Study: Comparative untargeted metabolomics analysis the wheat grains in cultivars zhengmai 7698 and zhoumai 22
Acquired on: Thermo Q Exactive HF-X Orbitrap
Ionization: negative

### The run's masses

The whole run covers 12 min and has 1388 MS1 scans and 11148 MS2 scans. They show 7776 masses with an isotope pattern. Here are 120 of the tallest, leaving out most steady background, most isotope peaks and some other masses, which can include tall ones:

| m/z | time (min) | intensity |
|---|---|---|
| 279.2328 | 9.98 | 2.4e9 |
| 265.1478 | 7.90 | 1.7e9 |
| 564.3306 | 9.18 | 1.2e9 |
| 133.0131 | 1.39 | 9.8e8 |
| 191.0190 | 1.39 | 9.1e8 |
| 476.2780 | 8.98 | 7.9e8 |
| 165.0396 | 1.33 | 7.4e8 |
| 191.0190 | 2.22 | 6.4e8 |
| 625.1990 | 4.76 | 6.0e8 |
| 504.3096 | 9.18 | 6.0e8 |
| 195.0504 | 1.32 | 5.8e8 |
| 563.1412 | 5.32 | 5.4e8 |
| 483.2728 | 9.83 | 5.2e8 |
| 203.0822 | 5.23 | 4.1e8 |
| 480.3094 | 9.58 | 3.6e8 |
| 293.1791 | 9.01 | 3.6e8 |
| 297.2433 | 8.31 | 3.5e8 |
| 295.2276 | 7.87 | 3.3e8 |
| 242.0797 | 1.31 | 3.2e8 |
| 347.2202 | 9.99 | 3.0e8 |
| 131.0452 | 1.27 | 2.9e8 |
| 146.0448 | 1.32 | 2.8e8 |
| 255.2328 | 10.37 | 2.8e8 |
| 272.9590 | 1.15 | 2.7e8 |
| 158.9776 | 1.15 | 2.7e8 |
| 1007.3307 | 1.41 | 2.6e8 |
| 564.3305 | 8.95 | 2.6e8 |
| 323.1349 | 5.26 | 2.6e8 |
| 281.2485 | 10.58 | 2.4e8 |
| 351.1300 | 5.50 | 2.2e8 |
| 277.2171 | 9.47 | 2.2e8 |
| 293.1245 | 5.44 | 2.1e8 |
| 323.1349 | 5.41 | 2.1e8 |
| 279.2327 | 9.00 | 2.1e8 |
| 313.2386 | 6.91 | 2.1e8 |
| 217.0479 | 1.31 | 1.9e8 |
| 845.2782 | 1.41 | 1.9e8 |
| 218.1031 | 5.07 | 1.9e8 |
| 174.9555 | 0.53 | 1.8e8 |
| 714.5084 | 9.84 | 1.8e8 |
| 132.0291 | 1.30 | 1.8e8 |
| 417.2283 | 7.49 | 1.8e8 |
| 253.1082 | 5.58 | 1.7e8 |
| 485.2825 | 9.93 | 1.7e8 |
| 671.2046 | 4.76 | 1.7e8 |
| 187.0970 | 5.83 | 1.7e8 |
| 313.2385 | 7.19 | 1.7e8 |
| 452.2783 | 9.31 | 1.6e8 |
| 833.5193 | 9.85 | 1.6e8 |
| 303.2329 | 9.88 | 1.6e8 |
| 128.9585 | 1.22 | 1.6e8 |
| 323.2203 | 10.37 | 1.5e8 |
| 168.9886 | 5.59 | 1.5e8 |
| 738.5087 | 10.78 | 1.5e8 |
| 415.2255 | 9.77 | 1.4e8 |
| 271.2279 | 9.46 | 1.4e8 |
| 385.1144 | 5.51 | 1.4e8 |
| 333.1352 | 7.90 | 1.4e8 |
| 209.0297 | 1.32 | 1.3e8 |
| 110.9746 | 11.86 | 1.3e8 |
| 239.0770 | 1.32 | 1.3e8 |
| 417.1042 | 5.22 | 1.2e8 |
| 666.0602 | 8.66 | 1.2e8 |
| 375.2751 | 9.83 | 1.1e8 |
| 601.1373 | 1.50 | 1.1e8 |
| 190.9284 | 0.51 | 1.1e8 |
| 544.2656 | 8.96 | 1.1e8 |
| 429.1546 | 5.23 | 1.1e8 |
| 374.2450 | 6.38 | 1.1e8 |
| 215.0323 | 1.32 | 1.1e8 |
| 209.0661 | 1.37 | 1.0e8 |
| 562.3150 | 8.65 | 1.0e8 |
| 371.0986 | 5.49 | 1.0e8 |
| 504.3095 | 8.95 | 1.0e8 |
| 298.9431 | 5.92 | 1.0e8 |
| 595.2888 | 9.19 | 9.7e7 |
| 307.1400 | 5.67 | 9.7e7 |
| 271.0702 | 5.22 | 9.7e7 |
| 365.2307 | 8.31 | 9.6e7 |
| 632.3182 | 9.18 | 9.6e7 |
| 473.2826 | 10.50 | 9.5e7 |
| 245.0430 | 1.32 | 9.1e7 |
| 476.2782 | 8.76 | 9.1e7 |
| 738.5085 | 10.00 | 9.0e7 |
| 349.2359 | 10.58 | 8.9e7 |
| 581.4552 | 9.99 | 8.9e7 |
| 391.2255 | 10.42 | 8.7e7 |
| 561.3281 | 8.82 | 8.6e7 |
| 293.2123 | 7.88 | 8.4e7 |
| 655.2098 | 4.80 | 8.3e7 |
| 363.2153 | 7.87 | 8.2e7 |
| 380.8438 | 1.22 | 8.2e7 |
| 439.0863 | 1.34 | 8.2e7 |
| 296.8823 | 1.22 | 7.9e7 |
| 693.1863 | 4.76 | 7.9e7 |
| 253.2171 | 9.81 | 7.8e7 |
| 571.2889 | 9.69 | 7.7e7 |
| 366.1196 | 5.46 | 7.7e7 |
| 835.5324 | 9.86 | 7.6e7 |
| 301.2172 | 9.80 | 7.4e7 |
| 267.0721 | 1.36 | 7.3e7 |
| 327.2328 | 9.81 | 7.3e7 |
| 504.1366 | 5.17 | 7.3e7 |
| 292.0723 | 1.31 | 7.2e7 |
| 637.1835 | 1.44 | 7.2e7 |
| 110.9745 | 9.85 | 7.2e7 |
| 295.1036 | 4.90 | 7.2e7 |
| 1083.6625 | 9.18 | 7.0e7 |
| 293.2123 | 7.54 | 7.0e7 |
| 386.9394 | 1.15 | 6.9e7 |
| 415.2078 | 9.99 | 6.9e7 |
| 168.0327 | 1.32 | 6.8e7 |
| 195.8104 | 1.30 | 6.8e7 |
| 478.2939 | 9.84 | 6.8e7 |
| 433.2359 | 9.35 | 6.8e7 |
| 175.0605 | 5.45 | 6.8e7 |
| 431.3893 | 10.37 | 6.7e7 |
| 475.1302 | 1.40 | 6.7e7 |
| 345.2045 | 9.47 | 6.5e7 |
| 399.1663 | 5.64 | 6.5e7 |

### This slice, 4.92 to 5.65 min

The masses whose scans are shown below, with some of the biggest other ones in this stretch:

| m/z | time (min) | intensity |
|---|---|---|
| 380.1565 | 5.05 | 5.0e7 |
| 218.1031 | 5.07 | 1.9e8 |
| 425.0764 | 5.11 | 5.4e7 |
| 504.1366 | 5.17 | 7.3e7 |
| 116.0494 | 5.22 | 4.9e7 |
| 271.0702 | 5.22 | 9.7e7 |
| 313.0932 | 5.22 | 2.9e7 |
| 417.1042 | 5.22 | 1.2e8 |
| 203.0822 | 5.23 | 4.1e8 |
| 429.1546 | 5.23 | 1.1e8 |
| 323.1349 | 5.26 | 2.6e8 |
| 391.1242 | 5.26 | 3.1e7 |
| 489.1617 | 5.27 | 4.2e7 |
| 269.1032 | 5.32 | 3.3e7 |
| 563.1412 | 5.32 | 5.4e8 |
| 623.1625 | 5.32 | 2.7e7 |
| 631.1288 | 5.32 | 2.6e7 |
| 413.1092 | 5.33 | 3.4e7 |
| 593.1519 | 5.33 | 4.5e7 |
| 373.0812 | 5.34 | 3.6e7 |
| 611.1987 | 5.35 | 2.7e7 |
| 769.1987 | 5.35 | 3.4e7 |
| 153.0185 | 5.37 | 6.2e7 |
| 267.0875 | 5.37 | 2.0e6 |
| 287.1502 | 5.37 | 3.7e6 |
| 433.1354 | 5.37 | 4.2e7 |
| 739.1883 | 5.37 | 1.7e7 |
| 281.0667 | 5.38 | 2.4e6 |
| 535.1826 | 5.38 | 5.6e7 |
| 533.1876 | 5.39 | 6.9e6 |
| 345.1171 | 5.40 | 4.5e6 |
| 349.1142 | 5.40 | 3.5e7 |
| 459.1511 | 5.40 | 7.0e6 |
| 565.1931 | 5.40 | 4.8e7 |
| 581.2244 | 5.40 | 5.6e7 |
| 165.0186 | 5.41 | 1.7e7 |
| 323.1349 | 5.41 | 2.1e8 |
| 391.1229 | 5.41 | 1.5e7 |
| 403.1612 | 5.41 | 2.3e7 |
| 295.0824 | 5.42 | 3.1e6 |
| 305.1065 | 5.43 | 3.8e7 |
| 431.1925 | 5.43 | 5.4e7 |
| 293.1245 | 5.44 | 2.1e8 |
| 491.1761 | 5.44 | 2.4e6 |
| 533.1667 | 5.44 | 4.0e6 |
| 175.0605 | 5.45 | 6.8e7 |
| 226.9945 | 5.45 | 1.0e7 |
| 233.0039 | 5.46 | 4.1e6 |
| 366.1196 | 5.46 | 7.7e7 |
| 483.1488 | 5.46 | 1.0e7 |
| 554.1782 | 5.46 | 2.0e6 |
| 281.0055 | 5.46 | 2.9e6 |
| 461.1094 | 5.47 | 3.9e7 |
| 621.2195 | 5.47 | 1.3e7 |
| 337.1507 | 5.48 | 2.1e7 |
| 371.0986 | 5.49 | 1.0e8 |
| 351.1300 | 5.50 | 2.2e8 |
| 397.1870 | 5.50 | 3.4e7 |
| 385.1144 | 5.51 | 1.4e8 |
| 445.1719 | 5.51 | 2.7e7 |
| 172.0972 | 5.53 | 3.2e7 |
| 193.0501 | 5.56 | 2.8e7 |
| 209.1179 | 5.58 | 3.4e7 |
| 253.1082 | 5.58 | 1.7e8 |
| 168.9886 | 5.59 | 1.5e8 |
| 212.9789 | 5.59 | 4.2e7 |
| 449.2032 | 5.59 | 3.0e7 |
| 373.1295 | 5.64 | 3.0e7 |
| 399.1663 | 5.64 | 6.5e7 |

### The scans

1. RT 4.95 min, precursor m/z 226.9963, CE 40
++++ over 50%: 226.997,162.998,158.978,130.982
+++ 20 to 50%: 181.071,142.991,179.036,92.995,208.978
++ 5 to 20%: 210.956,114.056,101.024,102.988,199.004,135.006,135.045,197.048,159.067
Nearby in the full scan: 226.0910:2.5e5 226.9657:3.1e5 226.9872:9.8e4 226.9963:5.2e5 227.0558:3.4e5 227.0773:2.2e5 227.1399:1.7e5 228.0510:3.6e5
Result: Formula: undetermined. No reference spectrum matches. The spectrum may be mixed.

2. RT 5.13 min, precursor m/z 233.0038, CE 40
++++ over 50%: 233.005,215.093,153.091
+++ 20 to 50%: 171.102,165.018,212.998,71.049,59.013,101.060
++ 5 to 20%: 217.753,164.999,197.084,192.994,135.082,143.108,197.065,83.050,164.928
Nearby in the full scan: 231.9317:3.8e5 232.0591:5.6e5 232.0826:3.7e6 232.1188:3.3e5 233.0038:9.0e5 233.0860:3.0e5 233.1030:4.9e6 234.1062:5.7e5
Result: Formula: undetermined. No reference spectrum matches. The spectrum may be mixed.

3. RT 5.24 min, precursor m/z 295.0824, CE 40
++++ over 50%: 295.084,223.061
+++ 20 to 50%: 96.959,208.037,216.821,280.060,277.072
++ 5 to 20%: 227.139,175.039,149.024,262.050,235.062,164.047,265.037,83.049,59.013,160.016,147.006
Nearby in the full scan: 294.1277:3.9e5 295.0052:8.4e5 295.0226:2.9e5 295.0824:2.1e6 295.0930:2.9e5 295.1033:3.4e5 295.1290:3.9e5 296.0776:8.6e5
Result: Formula: undetermined. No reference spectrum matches. The spectrum may be mixed.

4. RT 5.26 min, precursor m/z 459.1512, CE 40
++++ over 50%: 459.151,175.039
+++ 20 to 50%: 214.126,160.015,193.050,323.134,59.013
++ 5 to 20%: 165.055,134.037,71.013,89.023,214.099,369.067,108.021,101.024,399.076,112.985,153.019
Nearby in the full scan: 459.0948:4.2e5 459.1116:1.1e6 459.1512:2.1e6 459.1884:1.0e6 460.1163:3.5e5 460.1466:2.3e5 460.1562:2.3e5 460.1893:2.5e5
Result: Formula: undetermined. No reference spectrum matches. The spectrum may be mixed.

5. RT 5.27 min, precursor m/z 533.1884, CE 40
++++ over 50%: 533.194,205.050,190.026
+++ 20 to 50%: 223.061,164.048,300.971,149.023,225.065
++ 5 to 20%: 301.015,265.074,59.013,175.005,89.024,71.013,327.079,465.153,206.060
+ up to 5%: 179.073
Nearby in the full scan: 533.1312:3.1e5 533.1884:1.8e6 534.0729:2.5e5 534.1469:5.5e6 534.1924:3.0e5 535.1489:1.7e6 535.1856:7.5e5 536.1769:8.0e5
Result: Formula: undetermined. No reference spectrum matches.

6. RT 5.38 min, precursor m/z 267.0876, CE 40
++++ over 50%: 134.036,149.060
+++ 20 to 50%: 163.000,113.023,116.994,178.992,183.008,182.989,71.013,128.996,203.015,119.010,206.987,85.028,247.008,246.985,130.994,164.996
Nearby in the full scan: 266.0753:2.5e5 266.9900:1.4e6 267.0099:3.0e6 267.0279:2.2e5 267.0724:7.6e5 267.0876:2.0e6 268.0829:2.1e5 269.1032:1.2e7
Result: Best ion formula, uncertain: C13H15O6-. The spectrum may be mixed.

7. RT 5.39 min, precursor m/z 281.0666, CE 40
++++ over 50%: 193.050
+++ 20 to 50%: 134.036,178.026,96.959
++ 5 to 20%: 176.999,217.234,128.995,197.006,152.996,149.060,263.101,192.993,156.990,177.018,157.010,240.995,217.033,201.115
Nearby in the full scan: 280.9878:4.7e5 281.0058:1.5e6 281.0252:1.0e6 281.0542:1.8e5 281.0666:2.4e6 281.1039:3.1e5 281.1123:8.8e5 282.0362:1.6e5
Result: The ion is C13H13O7-.
Peak formulas, by exact mass:
134.036 = C8H6O2-•
149.060 = C9H9O2-
177.018 = C9H5O4-
178.026 = C9H6O4-•
193.050 = C10H9O4-

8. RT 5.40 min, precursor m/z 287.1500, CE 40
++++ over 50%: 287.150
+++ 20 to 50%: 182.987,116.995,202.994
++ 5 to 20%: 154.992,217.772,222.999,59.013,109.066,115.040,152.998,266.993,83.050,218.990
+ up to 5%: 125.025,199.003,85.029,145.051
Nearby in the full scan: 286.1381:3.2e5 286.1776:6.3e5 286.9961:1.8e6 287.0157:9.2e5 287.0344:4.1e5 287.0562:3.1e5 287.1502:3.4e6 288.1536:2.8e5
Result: Formula: undetermined. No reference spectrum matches. The spectrum may be mixed.

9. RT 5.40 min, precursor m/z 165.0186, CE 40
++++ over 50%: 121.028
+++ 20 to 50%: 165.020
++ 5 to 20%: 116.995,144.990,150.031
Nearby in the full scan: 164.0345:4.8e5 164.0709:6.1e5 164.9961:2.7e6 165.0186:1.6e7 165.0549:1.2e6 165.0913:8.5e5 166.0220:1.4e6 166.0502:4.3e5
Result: Ion C8H5O4-, likely [M-H]- of C8H6O4; structure open.
Chance of each structure for C8H6O4 [M-H]-:
Terephthalic acid, O=C(O)c1ccc(C(=O)O)cc1, p=28%
something else, p=72%
Peak formulas, by exact mass:
121.028 = C7H5O2-
165.020 = C8H5O4- precursor

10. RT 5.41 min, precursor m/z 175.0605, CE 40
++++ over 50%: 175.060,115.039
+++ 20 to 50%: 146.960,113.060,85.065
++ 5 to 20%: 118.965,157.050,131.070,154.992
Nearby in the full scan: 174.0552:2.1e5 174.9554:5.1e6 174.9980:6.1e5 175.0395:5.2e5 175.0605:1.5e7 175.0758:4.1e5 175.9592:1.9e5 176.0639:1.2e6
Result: The ion is C7H11O5-. Likely class: Fatty Acyls.
Peak formulas, by exact mass:
85.065 = C5H9O-
113.060 = C6H9O2-
115.039 = C5H7O3-
131.070 = C6H11O3-
157.050 = C7H9O4-
175.060 = C7H11O5- precursor

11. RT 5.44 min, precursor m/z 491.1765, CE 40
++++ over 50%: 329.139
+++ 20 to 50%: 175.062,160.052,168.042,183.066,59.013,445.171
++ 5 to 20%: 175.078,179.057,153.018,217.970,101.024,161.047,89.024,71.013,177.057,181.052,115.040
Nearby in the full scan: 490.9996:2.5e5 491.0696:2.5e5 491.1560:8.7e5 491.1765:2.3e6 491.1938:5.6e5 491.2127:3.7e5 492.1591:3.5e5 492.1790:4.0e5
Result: Best ion formula, uncertain: C21H31O13-. The spectrum may be mixed.

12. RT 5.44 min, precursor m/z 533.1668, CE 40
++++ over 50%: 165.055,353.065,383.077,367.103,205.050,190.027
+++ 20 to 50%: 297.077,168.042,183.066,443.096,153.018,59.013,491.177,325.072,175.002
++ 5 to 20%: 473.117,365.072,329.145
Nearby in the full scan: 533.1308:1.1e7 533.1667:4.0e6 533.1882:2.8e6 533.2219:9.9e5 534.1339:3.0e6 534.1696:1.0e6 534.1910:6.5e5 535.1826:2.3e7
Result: Ion C26H29O12-, likely [M-H]- of C26H30O12; structure open.
Peak formulas, by exact mass:
59.013 = C2H3O2-
153.018 = C7H5O4-
165.055 = C9H9O3-
168.042 = C8H8O4-•
183.066 = C9H11O4-
190.027 = C10H6O4-•
353.065 = C19H13O7-
443.096 = C22H19O10-

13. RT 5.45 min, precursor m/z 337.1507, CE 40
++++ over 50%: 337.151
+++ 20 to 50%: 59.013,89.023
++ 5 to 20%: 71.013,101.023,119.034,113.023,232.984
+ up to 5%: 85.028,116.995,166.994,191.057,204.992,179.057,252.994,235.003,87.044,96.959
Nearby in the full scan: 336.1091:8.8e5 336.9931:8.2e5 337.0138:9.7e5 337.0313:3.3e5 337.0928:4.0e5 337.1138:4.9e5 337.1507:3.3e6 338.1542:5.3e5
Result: Formula: undetermined. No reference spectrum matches. The spectrum may be mixed.

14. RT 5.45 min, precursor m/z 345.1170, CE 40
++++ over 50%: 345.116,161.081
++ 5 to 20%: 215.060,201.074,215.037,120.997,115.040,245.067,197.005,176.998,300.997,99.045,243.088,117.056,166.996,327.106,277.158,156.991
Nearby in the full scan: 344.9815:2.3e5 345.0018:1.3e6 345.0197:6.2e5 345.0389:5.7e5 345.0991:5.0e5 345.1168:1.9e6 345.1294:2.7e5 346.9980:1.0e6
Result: The ion is C13H22NaO9-. This ion alone may not settle the call.
Peak formulas, by exact mass:
99.045 = C5H7O2-
115.040 = C5H7O3-
117.056 = C5H9O3-
161.081 = C7H13O4-
197.005 = C6H6NaO6-
201.074 = C7H14NaO5-
345.116 = C13H22NaO9- precursor

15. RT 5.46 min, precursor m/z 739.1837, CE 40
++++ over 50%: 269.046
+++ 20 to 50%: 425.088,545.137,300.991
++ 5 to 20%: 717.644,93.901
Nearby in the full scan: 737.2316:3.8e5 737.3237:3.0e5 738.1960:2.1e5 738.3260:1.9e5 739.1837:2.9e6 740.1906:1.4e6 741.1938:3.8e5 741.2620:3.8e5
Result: Formula candidates: C31H35N2O19- 0.77. The first would be C31H36N2O19 as [M-H]-. Under C31H35N2O19-: assigned ions: 545.137 C25H25N2O12-, 425.088 C10H21N2O16-. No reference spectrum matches.

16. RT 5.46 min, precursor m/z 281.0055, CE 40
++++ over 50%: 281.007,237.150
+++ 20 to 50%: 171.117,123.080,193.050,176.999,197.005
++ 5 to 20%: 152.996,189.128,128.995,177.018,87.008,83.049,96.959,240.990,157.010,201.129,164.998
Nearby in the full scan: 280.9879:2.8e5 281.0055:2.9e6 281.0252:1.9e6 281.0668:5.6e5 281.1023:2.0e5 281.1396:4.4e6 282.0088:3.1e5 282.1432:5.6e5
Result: Formula: undetermined. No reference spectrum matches. The spectrum may be mixed.

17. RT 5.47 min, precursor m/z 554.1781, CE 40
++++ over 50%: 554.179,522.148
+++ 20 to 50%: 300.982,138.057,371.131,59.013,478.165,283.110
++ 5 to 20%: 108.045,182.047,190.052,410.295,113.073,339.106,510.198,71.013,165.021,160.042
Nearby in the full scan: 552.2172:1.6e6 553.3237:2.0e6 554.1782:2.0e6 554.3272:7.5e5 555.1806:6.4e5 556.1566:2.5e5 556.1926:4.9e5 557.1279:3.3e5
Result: Mass differences fit CH4O to 522.148. Formula: undetermined. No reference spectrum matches.

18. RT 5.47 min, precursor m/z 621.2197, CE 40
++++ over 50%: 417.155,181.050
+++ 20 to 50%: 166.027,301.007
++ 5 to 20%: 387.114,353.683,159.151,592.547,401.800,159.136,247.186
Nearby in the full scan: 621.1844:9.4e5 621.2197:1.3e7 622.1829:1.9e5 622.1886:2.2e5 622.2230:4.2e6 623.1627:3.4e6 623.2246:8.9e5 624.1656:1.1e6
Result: Best ion formula, uncertain: C30H37O14-.

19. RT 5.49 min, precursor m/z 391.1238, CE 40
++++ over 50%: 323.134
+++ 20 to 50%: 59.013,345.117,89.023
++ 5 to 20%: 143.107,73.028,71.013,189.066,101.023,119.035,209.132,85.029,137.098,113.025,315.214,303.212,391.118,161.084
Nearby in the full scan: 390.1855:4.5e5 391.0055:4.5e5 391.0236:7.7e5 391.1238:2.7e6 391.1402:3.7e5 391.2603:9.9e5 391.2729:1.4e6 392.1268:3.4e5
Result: Formula: undetermined. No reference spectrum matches. The spectrum may be mixed.

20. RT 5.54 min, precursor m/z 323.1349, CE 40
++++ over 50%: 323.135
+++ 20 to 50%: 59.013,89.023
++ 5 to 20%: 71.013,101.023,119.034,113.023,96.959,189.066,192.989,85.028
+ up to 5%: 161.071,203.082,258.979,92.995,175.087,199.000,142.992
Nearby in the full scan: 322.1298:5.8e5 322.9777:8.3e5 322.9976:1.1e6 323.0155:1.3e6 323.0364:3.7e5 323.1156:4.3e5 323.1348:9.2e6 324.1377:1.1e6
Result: Formula: undetermined. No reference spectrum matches.

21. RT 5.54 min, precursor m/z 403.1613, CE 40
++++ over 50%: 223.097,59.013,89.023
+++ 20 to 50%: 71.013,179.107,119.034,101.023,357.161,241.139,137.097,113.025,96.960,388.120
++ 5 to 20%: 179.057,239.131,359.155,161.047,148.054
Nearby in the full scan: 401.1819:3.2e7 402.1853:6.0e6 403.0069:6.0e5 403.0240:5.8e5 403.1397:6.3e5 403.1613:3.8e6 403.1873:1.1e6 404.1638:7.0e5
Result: The ion is C18H27O10-. This scan alone may not settle the call. The spectrum may be mixed.
Peak formulas, by exact mass:
59.013 = C2H3O2-
71.013 = C3H3O2-
89.023 = C3H5O3-
101.023 = C4H5O3-
113.025 = C5H5O3-
119.034 = C4H7O4-
179.107 = C11H15O2-

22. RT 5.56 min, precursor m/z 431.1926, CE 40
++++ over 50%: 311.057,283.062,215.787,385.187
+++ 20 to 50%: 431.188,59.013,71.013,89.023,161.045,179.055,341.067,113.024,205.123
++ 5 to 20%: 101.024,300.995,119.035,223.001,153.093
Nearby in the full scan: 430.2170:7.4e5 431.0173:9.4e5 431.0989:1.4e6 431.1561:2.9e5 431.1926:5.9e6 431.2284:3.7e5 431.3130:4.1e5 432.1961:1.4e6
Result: The ion is C20H31O10-.

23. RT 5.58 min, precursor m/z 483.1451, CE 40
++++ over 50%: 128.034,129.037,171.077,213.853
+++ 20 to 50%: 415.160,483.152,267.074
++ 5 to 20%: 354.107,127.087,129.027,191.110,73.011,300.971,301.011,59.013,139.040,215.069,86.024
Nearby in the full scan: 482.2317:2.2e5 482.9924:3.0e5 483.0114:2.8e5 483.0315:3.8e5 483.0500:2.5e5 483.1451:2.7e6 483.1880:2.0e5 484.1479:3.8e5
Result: Formula: undetermined. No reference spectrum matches.

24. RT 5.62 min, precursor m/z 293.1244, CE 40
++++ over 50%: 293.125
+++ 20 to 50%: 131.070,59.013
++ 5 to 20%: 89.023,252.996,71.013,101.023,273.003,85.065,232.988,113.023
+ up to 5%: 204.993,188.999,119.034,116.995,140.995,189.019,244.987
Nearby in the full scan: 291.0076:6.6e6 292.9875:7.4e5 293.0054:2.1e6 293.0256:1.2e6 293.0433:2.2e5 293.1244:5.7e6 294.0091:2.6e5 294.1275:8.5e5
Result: Mass differences fit C6H10O5 to 131.070. Formula: undetermined. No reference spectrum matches.

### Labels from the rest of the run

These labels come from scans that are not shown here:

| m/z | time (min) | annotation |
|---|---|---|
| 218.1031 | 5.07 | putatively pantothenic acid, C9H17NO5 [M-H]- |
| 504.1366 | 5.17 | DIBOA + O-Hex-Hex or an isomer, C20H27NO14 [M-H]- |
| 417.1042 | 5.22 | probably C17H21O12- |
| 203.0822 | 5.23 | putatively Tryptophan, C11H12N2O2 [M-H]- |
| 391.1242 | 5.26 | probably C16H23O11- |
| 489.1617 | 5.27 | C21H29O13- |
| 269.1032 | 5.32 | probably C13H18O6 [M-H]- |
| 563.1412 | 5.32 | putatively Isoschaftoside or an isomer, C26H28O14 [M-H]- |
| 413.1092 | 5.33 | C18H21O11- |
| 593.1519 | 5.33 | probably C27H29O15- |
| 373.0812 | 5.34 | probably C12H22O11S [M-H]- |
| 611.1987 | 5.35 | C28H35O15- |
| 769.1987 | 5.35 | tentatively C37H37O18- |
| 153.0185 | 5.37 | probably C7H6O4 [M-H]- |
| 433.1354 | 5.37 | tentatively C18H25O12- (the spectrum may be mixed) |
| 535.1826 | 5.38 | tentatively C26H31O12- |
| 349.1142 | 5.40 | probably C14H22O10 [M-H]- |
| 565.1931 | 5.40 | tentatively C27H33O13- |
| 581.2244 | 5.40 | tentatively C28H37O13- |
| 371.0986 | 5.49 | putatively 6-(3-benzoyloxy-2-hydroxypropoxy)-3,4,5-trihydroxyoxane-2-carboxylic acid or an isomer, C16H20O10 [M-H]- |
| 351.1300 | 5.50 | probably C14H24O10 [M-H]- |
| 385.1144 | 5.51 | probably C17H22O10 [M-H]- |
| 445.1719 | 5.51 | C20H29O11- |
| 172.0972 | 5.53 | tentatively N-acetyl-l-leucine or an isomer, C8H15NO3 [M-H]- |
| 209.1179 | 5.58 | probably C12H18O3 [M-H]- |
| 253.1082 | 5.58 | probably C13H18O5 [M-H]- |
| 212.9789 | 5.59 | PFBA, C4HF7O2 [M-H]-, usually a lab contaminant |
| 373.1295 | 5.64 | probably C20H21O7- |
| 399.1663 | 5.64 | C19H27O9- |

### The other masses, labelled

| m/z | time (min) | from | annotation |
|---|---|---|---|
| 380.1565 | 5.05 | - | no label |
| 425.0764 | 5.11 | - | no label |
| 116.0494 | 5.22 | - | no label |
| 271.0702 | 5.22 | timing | probably [M-H+HCOONa]- of the molecule that gives 203.0822 (putatively Tryptophan) |
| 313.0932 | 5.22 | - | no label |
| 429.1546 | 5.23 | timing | probably [2M+Na-2H]- of the molecule that gives 203.0822 (putatively Tryptophan) |
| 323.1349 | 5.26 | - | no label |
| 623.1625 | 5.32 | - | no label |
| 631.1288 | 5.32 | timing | probably [M-H+HCOONa]- of the molecule that gives 563.1412 (putatively Isoschaftoside or an isomer) |
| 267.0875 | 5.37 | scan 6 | tentatively C13H15O6- (the spectrum may be mixed) |
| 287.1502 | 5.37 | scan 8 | no label |
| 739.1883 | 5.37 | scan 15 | no label |
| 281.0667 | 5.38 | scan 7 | C13H13O7- |
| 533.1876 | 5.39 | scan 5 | no label |
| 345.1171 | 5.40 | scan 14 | probably C13H22NaO9- |
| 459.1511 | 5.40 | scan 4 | no label |
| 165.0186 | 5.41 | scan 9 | probably C8H6O4 [M-H]- |
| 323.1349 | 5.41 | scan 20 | no label |
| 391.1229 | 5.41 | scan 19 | no label |
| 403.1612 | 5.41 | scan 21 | probably C18H27O10- (the spectrum may be mixed) |
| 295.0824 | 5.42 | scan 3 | no label |
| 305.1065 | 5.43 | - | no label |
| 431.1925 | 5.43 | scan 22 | probably C20H31O10- |
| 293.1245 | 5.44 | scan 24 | no label |
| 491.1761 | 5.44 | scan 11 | tentatively C21H31O13- (the spectrum may be mixed) |
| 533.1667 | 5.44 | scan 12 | probably C26H30O12 [M-H]- |
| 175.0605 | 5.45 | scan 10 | C7H11O5- |
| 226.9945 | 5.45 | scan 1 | no label |
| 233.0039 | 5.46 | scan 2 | no label |
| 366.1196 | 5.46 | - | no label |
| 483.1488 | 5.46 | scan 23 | no label |
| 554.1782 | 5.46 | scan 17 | no label |
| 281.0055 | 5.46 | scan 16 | no label |
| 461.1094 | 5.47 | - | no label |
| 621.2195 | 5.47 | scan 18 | tentatively C30H37O14- |
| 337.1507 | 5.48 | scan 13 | no label |
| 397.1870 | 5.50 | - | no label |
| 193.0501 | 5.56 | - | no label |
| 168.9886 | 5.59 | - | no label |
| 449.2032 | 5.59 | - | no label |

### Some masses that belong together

- At 5.23 min, 3 masses probably come from one molecule, putatively Tryptophan (C11H12N2O2): 203.0822 [M-H]-, 271.0702 [M-H+HCOONa]- and 429.1546 [2M+Na-2H]-.
- At 5.32 min, 2 masses probably come from one molecule, putatively Isoschaftoside or an isomer (C26H28O14): 563.1412 [M-H]- and 631.1288 [M-H+HCOONa]-.